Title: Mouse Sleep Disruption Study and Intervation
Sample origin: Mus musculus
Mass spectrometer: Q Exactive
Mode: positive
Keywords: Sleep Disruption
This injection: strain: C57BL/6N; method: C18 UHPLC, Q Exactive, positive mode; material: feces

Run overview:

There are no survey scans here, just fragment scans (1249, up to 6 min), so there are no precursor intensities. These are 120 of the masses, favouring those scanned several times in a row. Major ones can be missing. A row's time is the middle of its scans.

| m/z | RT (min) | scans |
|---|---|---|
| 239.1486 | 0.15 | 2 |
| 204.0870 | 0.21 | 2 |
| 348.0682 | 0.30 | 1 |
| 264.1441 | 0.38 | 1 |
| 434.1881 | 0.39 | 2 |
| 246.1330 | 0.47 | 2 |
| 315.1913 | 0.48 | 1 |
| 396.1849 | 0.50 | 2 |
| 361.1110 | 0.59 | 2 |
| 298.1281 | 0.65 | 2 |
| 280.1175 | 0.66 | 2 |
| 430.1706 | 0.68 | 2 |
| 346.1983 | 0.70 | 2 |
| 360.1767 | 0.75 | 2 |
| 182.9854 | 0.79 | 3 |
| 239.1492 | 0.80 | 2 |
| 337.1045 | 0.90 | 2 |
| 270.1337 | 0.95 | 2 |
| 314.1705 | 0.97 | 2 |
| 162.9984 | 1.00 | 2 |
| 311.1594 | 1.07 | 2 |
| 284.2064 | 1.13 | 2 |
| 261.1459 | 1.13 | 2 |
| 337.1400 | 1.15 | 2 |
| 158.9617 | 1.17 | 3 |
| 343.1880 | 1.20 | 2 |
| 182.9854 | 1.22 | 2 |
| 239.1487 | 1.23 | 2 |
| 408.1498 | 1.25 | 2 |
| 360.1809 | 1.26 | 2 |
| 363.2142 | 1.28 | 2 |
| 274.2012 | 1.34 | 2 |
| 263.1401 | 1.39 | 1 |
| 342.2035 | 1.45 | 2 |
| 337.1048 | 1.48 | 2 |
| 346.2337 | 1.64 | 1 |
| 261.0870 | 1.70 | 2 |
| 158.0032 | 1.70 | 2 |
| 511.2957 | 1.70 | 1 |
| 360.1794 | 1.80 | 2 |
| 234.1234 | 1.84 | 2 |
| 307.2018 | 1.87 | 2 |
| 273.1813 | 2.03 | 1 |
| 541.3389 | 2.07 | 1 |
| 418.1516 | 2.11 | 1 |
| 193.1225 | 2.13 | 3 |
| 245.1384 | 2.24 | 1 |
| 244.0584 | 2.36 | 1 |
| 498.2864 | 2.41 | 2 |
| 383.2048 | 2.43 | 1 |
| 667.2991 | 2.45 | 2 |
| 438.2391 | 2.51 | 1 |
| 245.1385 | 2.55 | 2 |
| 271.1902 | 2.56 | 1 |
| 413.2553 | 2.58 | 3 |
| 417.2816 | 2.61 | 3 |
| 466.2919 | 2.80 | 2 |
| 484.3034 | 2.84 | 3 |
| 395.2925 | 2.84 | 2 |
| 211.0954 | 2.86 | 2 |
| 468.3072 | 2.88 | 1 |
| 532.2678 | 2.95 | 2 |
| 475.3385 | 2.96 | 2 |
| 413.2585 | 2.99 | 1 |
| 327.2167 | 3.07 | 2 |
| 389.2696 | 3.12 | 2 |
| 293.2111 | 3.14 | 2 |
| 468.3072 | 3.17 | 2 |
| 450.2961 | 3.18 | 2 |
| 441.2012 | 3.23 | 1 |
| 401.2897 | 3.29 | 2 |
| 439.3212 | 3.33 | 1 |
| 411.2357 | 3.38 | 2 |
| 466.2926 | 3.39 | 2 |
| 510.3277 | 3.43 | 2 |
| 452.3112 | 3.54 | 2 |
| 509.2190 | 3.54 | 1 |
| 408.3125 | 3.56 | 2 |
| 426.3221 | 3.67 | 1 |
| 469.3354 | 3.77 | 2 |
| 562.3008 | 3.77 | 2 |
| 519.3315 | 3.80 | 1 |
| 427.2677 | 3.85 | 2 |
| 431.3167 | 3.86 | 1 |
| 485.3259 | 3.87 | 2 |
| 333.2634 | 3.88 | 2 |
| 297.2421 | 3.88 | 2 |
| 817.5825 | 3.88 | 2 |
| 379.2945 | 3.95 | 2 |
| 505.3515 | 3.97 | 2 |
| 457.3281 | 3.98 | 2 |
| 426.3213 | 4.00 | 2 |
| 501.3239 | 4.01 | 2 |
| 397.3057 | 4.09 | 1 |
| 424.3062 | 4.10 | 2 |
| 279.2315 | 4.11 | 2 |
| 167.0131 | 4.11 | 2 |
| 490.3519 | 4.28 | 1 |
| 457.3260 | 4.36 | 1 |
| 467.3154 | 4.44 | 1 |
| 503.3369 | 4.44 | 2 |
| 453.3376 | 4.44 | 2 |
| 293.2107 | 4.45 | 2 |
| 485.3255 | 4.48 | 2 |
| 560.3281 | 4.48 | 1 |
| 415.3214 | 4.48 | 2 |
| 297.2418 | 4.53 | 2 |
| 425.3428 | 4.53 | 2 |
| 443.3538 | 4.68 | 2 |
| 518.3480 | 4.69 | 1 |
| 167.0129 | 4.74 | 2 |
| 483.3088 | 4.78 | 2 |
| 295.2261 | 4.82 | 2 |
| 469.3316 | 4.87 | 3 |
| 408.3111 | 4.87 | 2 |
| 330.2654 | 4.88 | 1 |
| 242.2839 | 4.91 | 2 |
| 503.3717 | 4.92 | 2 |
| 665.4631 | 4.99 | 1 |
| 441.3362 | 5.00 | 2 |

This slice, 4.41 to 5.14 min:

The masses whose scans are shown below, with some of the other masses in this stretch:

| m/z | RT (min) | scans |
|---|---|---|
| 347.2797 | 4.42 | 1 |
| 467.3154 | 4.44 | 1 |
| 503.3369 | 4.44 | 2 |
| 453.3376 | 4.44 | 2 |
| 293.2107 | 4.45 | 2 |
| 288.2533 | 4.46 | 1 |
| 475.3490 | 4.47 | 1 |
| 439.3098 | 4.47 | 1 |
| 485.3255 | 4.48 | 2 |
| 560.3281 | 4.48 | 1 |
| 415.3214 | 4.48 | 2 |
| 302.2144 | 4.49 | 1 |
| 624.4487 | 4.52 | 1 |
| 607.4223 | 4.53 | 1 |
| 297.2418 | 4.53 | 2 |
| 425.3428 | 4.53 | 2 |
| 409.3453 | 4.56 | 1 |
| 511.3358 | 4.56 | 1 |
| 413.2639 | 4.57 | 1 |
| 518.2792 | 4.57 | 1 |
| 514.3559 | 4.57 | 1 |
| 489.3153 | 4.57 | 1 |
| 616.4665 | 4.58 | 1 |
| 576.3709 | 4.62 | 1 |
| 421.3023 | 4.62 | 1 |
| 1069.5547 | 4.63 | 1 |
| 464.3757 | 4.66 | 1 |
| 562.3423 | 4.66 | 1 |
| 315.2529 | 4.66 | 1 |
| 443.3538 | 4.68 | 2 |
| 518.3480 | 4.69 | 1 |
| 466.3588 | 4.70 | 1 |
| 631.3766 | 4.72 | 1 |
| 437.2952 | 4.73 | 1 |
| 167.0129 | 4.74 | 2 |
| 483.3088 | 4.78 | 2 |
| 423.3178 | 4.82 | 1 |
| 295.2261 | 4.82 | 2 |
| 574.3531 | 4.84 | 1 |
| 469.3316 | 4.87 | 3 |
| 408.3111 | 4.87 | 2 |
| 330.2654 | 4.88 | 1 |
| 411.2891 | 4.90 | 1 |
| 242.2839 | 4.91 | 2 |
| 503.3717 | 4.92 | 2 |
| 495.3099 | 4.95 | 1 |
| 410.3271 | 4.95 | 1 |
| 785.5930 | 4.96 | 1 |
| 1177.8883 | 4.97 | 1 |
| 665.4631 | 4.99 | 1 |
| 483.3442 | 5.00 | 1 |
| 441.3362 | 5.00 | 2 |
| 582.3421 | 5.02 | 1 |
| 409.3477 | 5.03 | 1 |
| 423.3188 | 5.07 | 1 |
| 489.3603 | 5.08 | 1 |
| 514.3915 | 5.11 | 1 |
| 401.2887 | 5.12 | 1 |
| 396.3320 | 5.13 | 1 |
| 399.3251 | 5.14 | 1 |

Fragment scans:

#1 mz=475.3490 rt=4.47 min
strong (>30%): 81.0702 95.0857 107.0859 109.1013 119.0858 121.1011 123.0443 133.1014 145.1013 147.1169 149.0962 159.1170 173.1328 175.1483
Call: Fragments with one fitting formula: 173.1328 C13H17+, 159.1170 C12H15+, 147.1169 C11H15+, 145.1013 C11H13+, 133.1014 C10H13+, 123.0443 C7H7O2+, 119.0858 C9H11+, 109.1013 C8H13+, 107.0859 C8H11+, 95.0857 C7H11+, 81.0702 C6H9+. Ranked ion formulas (unconfirmed): C23H47N4O6+ 0.29.

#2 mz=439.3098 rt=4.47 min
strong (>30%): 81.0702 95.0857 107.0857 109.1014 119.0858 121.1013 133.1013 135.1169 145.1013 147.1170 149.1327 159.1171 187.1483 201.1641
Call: Fragments with one fitting formula: 159.1171 C12H15+, 149.1327 C11H17+, 147.1170 C11H15+, 145.1013 C11H13+, 135.1169 C10H15+, 133.1013 C10H13+, 119.0858 C9H11+, 109.1014 C8H13+, 107.0857 C8H11+, 95.0857 C7H11+, 81.0702 C6H9+.

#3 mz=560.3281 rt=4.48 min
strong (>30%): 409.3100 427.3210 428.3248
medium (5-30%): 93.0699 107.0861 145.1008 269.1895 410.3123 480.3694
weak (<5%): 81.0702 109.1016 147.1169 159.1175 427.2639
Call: Best ion formula, uncertain: C28H50NO8S+.

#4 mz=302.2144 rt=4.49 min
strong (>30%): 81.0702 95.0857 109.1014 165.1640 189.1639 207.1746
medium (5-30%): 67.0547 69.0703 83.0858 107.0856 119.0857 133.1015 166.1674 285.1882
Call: Best ion formula, uncertain: C16H32NO2S+. A better scan would help confirm this.
Peak formulas, by exact mass: 67.0547 = C5H7+; 69.0703 = C5H9+; 81.0702 = C6H9+; 83.0858 = C6H11+; 95.0857 = C7H11+; 107.0856 = C8H11+; 109.1014 = C8H13+; 119.0857 = C9H11+; 133.1015 = C10H13+; 165.1640 = C12H21+; 189.1639 = C14H21+; 207.1746 = C14H23O+; 285.1882 = C16H29O2S+

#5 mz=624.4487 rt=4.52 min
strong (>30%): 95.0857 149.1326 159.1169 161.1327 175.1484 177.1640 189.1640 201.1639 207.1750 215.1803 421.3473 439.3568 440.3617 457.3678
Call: Likely formula C35H58O8 ([M+NH4]+, ion C35H62NO8+). Likely class: Prenol lipids.
Ranked candidates for C35H58O8 [M+NH4]+: CC1(C)CC2C3=CCC4C5(C)CCC(O)C(C)(CO)C5CCC4(C)C3(C)CCC2(C)C(OC2OCC(O)C(O)C2O)C1O: 13%; CC1(C)CC2C3=CCC4C5(C)CCC(O)C(C)(CO)C5CCC4(C)C3(C)CCC2(C)C(O)C1OC1OCC(O)C(O)C1O: 5%; not listed: 82%
Peak formulas, by exact mass: 95.0857 = C7H11+; 149.1326 = C11H17+; 159.1169 = C12H15+; 161.1327 = C12H17+; 175.1484 = C13H19+; 177.1640 = C13H21+; 189.1640 = C14H21+; 201.1639 = C15H21+; 207.1750 = C14H23O+; 215.1803 = C16H23+; 457.3678 = C30H49O3+

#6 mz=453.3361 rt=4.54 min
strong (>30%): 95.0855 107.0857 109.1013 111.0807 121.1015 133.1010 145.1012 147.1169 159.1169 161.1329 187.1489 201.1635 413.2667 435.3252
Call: Ion formula C30H45O3+; adduct and structure open.
Peak formulas, by exact mass: 95.0855 = C7H11+; 107.0857 = C8H11+; 109.1013 = C8H13+; 111.0807 = C7H11O+; 133.1010 = C10H13+; 145.1012 = C11H13+; 147.1169 = C11H15+; 159.1169 = C12H15+; 161.1329 = C12H17+; 187.1489 = C14H19+; 201.1635 = C15H21+; 435.3252 = C30H43O2+

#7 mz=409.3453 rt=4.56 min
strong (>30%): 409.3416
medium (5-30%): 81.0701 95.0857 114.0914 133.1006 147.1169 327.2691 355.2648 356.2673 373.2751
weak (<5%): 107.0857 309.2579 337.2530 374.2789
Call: Best ion formula, uncertain: C24H45N2O3+. A better scan would help confirm this.
Peak formulas, by exact mass: 81.0701 = C6H9+; 95.0857 = C7H11+; 107.0857 = C8H11+; 114.0914 = C6H12NO+; 133.1006 = C10H13+; 147.1169 = C11H15+; 309.2579 = C23H33+; 327.2691 = C23H35O+; 409.3416 = C24H45N2O3+ (precursor)

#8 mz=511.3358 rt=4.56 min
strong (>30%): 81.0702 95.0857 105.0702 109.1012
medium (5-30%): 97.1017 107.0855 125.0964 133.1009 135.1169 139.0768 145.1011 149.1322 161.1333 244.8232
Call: Fragments with one fitting formula: 161.1333 C12H17+, 149.1322 C11H17+, 145.1011 C11H13+, 135.1169 C10H15+, 133.1009 C10H13+, 125.0964 C8H13O+, 109.1012 C8H13+, 107.0855 C8H11+, 105.0702 C8H9+, 97.1017 C7H13+, 95.0857 C7H11+, 81.0702 C6H9+.

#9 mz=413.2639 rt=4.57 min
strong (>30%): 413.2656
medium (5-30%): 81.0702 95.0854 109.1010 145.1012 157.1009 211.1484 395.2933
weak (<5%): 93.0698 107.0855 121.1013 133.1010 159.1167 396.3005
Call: Best ion formula, uncertain: C24H38NaO4+. A better scan would help confirm this.
Ranked candidates for C24H38O4 [M+Na]+: 3a,7k-chenodeoxy-cholic-acid, CC(CCC(=O)O)C1CCC2C3C(=O)CC4CC(O)CCC4(C)C3CCC12C: 14%; 12-Ketolithocholic acid, CC(CCC(=O)O)C1CCC2C3CCC4CC(O)CCC4(C)C3CC(=O)C12C: 3%; not listed: 83%
Peak formulas, by exact mass: 81.0702 = C6H9+; 93.0698 = C7H9+; 95.0854 = C7H11+; 107.0855 = C8H11+; 109.1010 = C8H13+; 133.1010 = C10H13+; 145.1012 = C11H13+; 157.1009 = C12H13+; 159.1167 = C12H15+; 211.1484 = C16H19+; 413.2656 = C24H38NaO4+ (precursor)

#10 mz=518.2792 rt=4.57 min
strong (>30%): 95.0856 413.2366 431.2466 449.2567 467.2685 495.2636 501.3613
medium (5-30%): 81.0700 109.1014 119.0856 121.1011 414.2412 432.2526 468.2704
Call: Fragments with one fitting formula: 119.0856 C9H11+, 109.1014 C8H13+, 95.0856 C7H11+, 81.0700 C6H9+. Ranked ion formulas (unconfirmed): C25H44NO8S+ 0.14.

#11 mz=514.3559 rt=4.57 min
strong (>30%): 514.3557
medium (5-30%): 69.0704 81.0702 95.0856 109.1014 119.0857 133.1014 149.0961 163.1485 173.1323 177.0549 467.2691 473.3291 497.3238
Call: Best ion formula, uncertain: C28H52NO5S+. A better scan would help confirm this.
Peak formulas, by exact mass: 69.0704 = C5H9+; 81.0702 = C6H9+; 95.0856 = C7H11+; 109.1014 = C8H13+; 119.0857 = C9H11+; 133.1014 = C10H13+; 149.0961 = C10H13O+; 163.1485 = C12H19+; 173.1323 = C13H17+; 177.0549 = C10H9O3+; 473.3291 = C26H49O5S+; 514.3557 = C28H52NO5S+ (precursor)

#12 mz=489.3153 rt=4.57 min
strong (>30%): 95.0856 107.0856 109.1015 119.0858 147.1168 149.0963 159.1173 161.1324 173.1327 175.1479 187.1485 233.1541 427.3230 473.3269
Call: Fragments with one fitting formula: 173.1327 C13H17+, 161.1324 C12H17+, 159.1173 C12H15+, 147.1168 C11H15+, 119.0858 C9H11+, 109.1015 C8H13+, 107.0856 C8H11+, 95.0856 C7H11+.

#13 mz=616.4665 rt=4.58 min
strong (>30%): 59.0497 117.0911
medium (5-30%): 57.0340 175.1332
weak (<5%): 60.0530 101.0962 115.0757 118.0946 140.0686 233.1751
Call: [M+NH4]+ of C30H62O11, probably PPG (10), CC(O)COC(C)COC(C)COC(C)COC(C)COC(C)COC(C)COC(C)COC(C)COC(C)CO. Likely class: Organooxygen compounds.
Ranked candidates for C30H62O11 [M+NH4]+: PPG (10), CC(O)COC(C)COC(C)COC(C)COC(C)COC(C)COC(C)COC(C)COC(C)COC(C)CO: 81%; CC(O)COC(C)COC(C)COC(C)COC(C)COCC(C)OCC(C)OCC(C)OCC(C)OCC(C)O: 6%; not listed: 13%
Peak formulas, by exact mass: 57.0340 = C3H5O+; 59.0497 = C3H7O+; 117.0911 = C6H13O2+; 175.1332 = C9H19O3+; 233.1751 = C12H25O4+

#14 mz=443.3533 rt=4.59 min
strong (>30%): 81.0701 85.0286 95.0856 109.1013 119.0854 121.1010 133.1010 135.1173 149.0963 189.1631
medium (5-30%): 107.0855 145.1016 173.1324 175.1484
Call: Likely formula C29H46O3 ([M+H]+, ion C29H47O3+). A better scan would help confirm this.
Peak formulas, by exact mass: 81.0701 = C6H9+; 85.0286 = C4H5O2+; 95.0856 = C7H11+; 107.0855 = C8H11+; 109.1013 = C8H13+; 119.0854 = C9H11+; 133.1010 = C10H13+; 135.1173 = C10H15+; 145.1016 = C11H13+; 149.0963 = C10H13O+; 173.1324 = C13H17+; 175.1484 = C13H19+; 189.1631 = C14H21+

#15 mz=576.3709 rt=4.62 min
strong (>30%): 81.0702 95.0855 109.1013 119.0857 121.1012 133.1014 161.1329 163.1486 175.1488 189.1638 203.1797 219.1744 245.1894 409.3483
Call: Fragments with one fitting formula: 163.1486 C12H19+, 161.1329 C12H17+, 133.1014 C10H13+, 119.0857 C9H11+, 109.1013 C8H13+, 95.0855 C7H11+, 81.0702 C6H9+. Ranked ion formulas (unconfirmed): C36H50NO5+ 0.19.

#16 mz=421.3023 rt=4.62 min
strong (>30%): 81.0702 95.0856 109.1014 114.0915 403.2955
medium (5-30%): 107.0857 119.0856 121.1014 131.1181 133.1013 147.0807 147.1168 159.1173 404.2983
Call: Fragments with one fitting formula: 159.1173 C12H15+, 147.1168 C11H15+, 133.1013 C10H13+, 119.0856 C9H11+, 109.1014 C8H13+, 107.0857 C8H11+, 95.0856 C7H11+, 81.0702 C6H9+.

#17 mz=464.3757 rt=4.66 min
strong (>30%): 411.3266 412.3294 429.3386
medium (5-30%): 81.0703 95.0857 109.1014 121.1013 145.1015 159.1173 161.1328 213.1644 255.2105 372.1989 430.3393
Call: Precursor loses H2O + NH3 to 429.3386. Fragments with one fitting formula: 161.1328 C12H17+, 159.1173 C12H15+, 145.1015 C11H13+, 109.1014 C8H13+, 95.0857 C7H11+, 81.0703 C6H9+.

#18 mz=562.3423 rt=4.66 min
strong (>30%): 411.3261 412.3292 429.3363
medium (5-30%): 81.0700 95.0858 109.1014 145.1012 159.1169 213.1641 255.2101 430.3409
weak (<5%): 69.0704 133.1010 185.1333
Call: Likely formula C28H48O8S ([M+NH4]+, ion C28H52NO8S+).

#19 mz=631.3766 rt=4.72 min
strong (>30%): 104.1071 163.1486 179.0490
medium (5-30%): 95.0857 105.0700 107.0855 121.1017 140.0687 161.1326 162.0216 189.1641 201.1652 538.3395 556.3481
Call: Fragments with one fitting formula: 163.1486 C12H19+, 161.1326 C12H17+, 107.0855 C8H11+, 105.0700 C8H9+, 104.1071 C5H14NO+, 95.0857 C7H11+. Possible markers: 104.1071 (choline).

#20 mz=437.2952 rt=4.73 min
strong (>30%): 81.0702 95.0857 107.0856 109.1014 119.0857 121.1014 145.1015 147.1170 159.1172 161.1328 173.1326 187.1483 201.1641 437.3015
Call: Fragments with one fitting formula: 173.1326 C13H17+, 161.1328 C12H17+, 159.1172 C12H15+, 147.1170 C11H15+, 145.1015 C11H13+, 119.0857 C9H11+, 109.1014 C8H13+, 107.0856 C8H11+, 95.0857 C7H11+, 81.0702 C6H9+. Ranked ion formulas (unconfirmed): C31H37N2+ 0.41.

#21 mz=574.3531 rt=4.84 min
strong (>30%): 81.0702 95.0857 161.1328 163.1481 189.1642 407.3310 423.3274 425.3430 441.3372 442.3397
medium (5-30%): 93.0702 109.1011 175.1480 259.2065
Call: Ranked ion formulas (unconfirmed): C36H48NO5+ 0.53. Under C36H48NO5+: assigned ions: 423.3274 C29H43O2+, 407.3310 C29H43O+, 259.2065 C18H27O+, 189.1642 C14H21+, 175.1480 C13H19+, 163.1481 C12H19+, 161.1328 C12H17+, 109.1011 C8H13+, 95.0857 C7H11+, 93.0702 C7H9+, 81.0702 C6H9+.

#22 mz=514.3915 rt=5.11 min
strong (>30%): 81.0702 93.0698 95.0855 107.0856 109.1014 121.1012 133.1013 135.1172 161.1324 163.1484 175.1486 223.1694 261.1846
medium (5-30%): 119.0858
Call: Fragments with one fitting formula: 163.1484 C12H19+, 161.1324 C12H17+, 135.1172 C10H15+, 133.1013 C10H13+, 119.0858 C9H11+, 109.1014 C8H13+, 107.0856 C8H11+, 95.0855 C7H11+, 93.0698 C7H9+, 81.0702 C6H9+. Ranked ion formulas (unconfirmed): C32H52NO4+ 0.43.

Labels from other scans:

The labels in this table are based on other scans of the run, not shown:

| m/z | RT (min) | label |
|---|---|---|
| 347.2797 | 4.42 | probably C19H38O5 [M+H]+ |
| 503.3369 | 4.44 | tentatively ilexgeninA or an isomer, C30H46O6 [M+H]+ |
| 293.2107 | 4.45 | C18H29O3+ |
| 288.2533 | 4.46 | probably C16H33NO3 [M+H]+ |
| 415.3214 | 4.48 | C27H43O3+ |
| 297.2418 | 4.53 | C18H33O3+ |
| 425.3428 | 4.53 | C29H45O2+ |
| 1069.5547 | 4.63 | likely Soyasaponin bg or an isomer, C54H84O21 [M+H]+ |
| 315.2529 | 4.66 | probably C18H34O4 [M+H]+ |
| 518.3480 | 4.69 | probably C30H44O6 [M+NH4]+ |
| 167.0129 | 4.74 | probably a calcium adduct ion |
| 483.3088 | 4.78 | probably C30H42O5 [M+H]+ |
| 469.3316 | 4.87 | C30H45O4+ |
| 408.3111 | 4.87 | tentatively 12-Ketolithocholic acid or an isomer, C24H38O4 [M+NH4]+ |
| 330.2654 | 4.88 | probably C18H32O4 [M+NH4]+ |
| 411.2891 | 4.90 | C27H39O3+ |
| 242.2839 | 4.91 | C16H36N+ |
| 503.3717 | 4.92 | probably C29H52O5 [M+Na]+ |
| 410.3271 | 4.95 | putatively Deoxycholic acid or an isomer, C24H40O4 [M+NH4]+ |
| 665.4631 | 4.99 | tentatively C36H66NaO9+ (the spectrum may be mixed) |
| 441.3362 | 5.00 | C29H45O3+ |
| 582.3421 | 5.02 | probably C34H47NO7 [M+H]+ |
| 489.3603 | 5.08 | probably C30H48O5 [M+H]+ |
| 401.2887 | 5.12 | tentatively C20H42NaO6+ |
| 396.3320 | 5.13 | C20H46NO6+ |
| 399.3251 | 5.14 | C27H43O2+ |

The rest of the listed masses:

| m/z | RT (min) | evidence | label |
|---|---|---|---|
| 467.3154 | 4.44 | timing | probably [M+H-2H2O]+ of the molecule that gives 503.3369 (tentatively ilexgeninA or an isomer) |
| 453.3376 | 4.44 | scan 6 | C30H45O3+ |
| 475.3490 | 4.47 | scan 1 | unlabelled |
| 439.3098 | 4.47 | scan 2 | unlabelled |
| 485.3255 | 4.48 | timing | probably [M+H-H2O]+ of the molecule that gives 503.3369 (tentatively ilexgeninA or an isomer) |
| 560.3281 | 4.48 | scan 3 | tentatively C28H50NO8S+ |
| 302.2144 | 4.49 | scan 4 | tentatively C16H32NO2S+ |
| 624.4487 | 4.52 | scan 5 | probably C35H58O8 [M+NH4]+ |
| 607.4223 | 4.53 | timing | probably [M+H]+ of the molecule that gives 624.4487 (C35H58O8) |
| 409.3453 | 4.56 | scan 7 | tentatively C24H45N2O3+ |
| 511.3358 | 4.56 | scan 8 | unlabelled |
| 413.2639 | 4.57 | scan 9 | tentatively C24H38NaO4+ |
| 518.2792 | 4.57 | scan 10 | unlabelled |
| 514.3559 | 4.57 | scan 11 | tentatively C28H52NO5S+ |
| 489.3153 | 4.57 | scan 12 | unlabelled |
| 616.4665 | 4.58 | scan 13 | likely PPG (10), C30H62O11 [M+NH4]+, usually a lab contaminant |
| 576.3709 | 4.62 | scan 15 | unlabelled |
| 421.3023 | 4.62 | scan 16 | unlabelled |
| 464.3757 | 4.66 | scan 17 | unlabelled |
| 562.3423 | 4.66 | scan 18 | probably C28H48O8S [M+NH4]+ |
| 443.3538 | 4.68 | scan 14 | probably C29H46O3 [M+H]+ |
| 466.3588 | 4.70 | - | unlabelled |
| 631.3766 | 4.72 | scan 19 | unlabelled |
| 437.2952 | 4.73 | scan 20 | unlabelled |
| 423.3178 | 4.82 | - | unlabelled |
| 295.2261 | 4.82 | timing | probably [M+H-H2O]+ of the molecule that gives 330.2654 (C18H32O4) |
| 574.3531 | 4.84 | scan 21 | unlabelled |
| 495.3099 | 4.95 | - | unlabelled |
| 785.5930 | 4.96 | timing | probably [2M+H]+ of the molecule that gives 410.3271 (putatively Deoxycholic acid or an isomer) |
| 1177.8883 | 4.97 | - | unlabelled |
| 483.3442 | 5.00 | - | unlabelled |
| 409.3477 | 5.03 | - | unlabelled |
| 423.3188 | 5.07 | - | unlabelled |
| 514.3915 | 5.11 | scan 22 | unlabelled |

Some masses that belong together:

- At 4.44 min, 3 masses probably come from one molecule, tentatively ilexgeninA or an isomer (C30H46O6): 503.3369 [M+H]+, 485.3255 [M+H-H2O]+ and 467.3154 [M+H-2H2O]+.
- At 4.52 min, 2 masses probably come from one molecule, C35H58O8: 624.4487 [M+NH4]+ and 607.4223 [M+H]+.
- At 4.88 min, 2 masses probably come from one molecule, C18H32O4: 330.2654 [M+NH4]+ and 295.2261 [M+H-H2O]+.
- At 4.95 min, 2 masses probably come from one molecule, putatively Deoxycholic acid or an isomer (C24H40O4): 410.3271 [M+NH4]+ and 785.5930 [2M+H]+.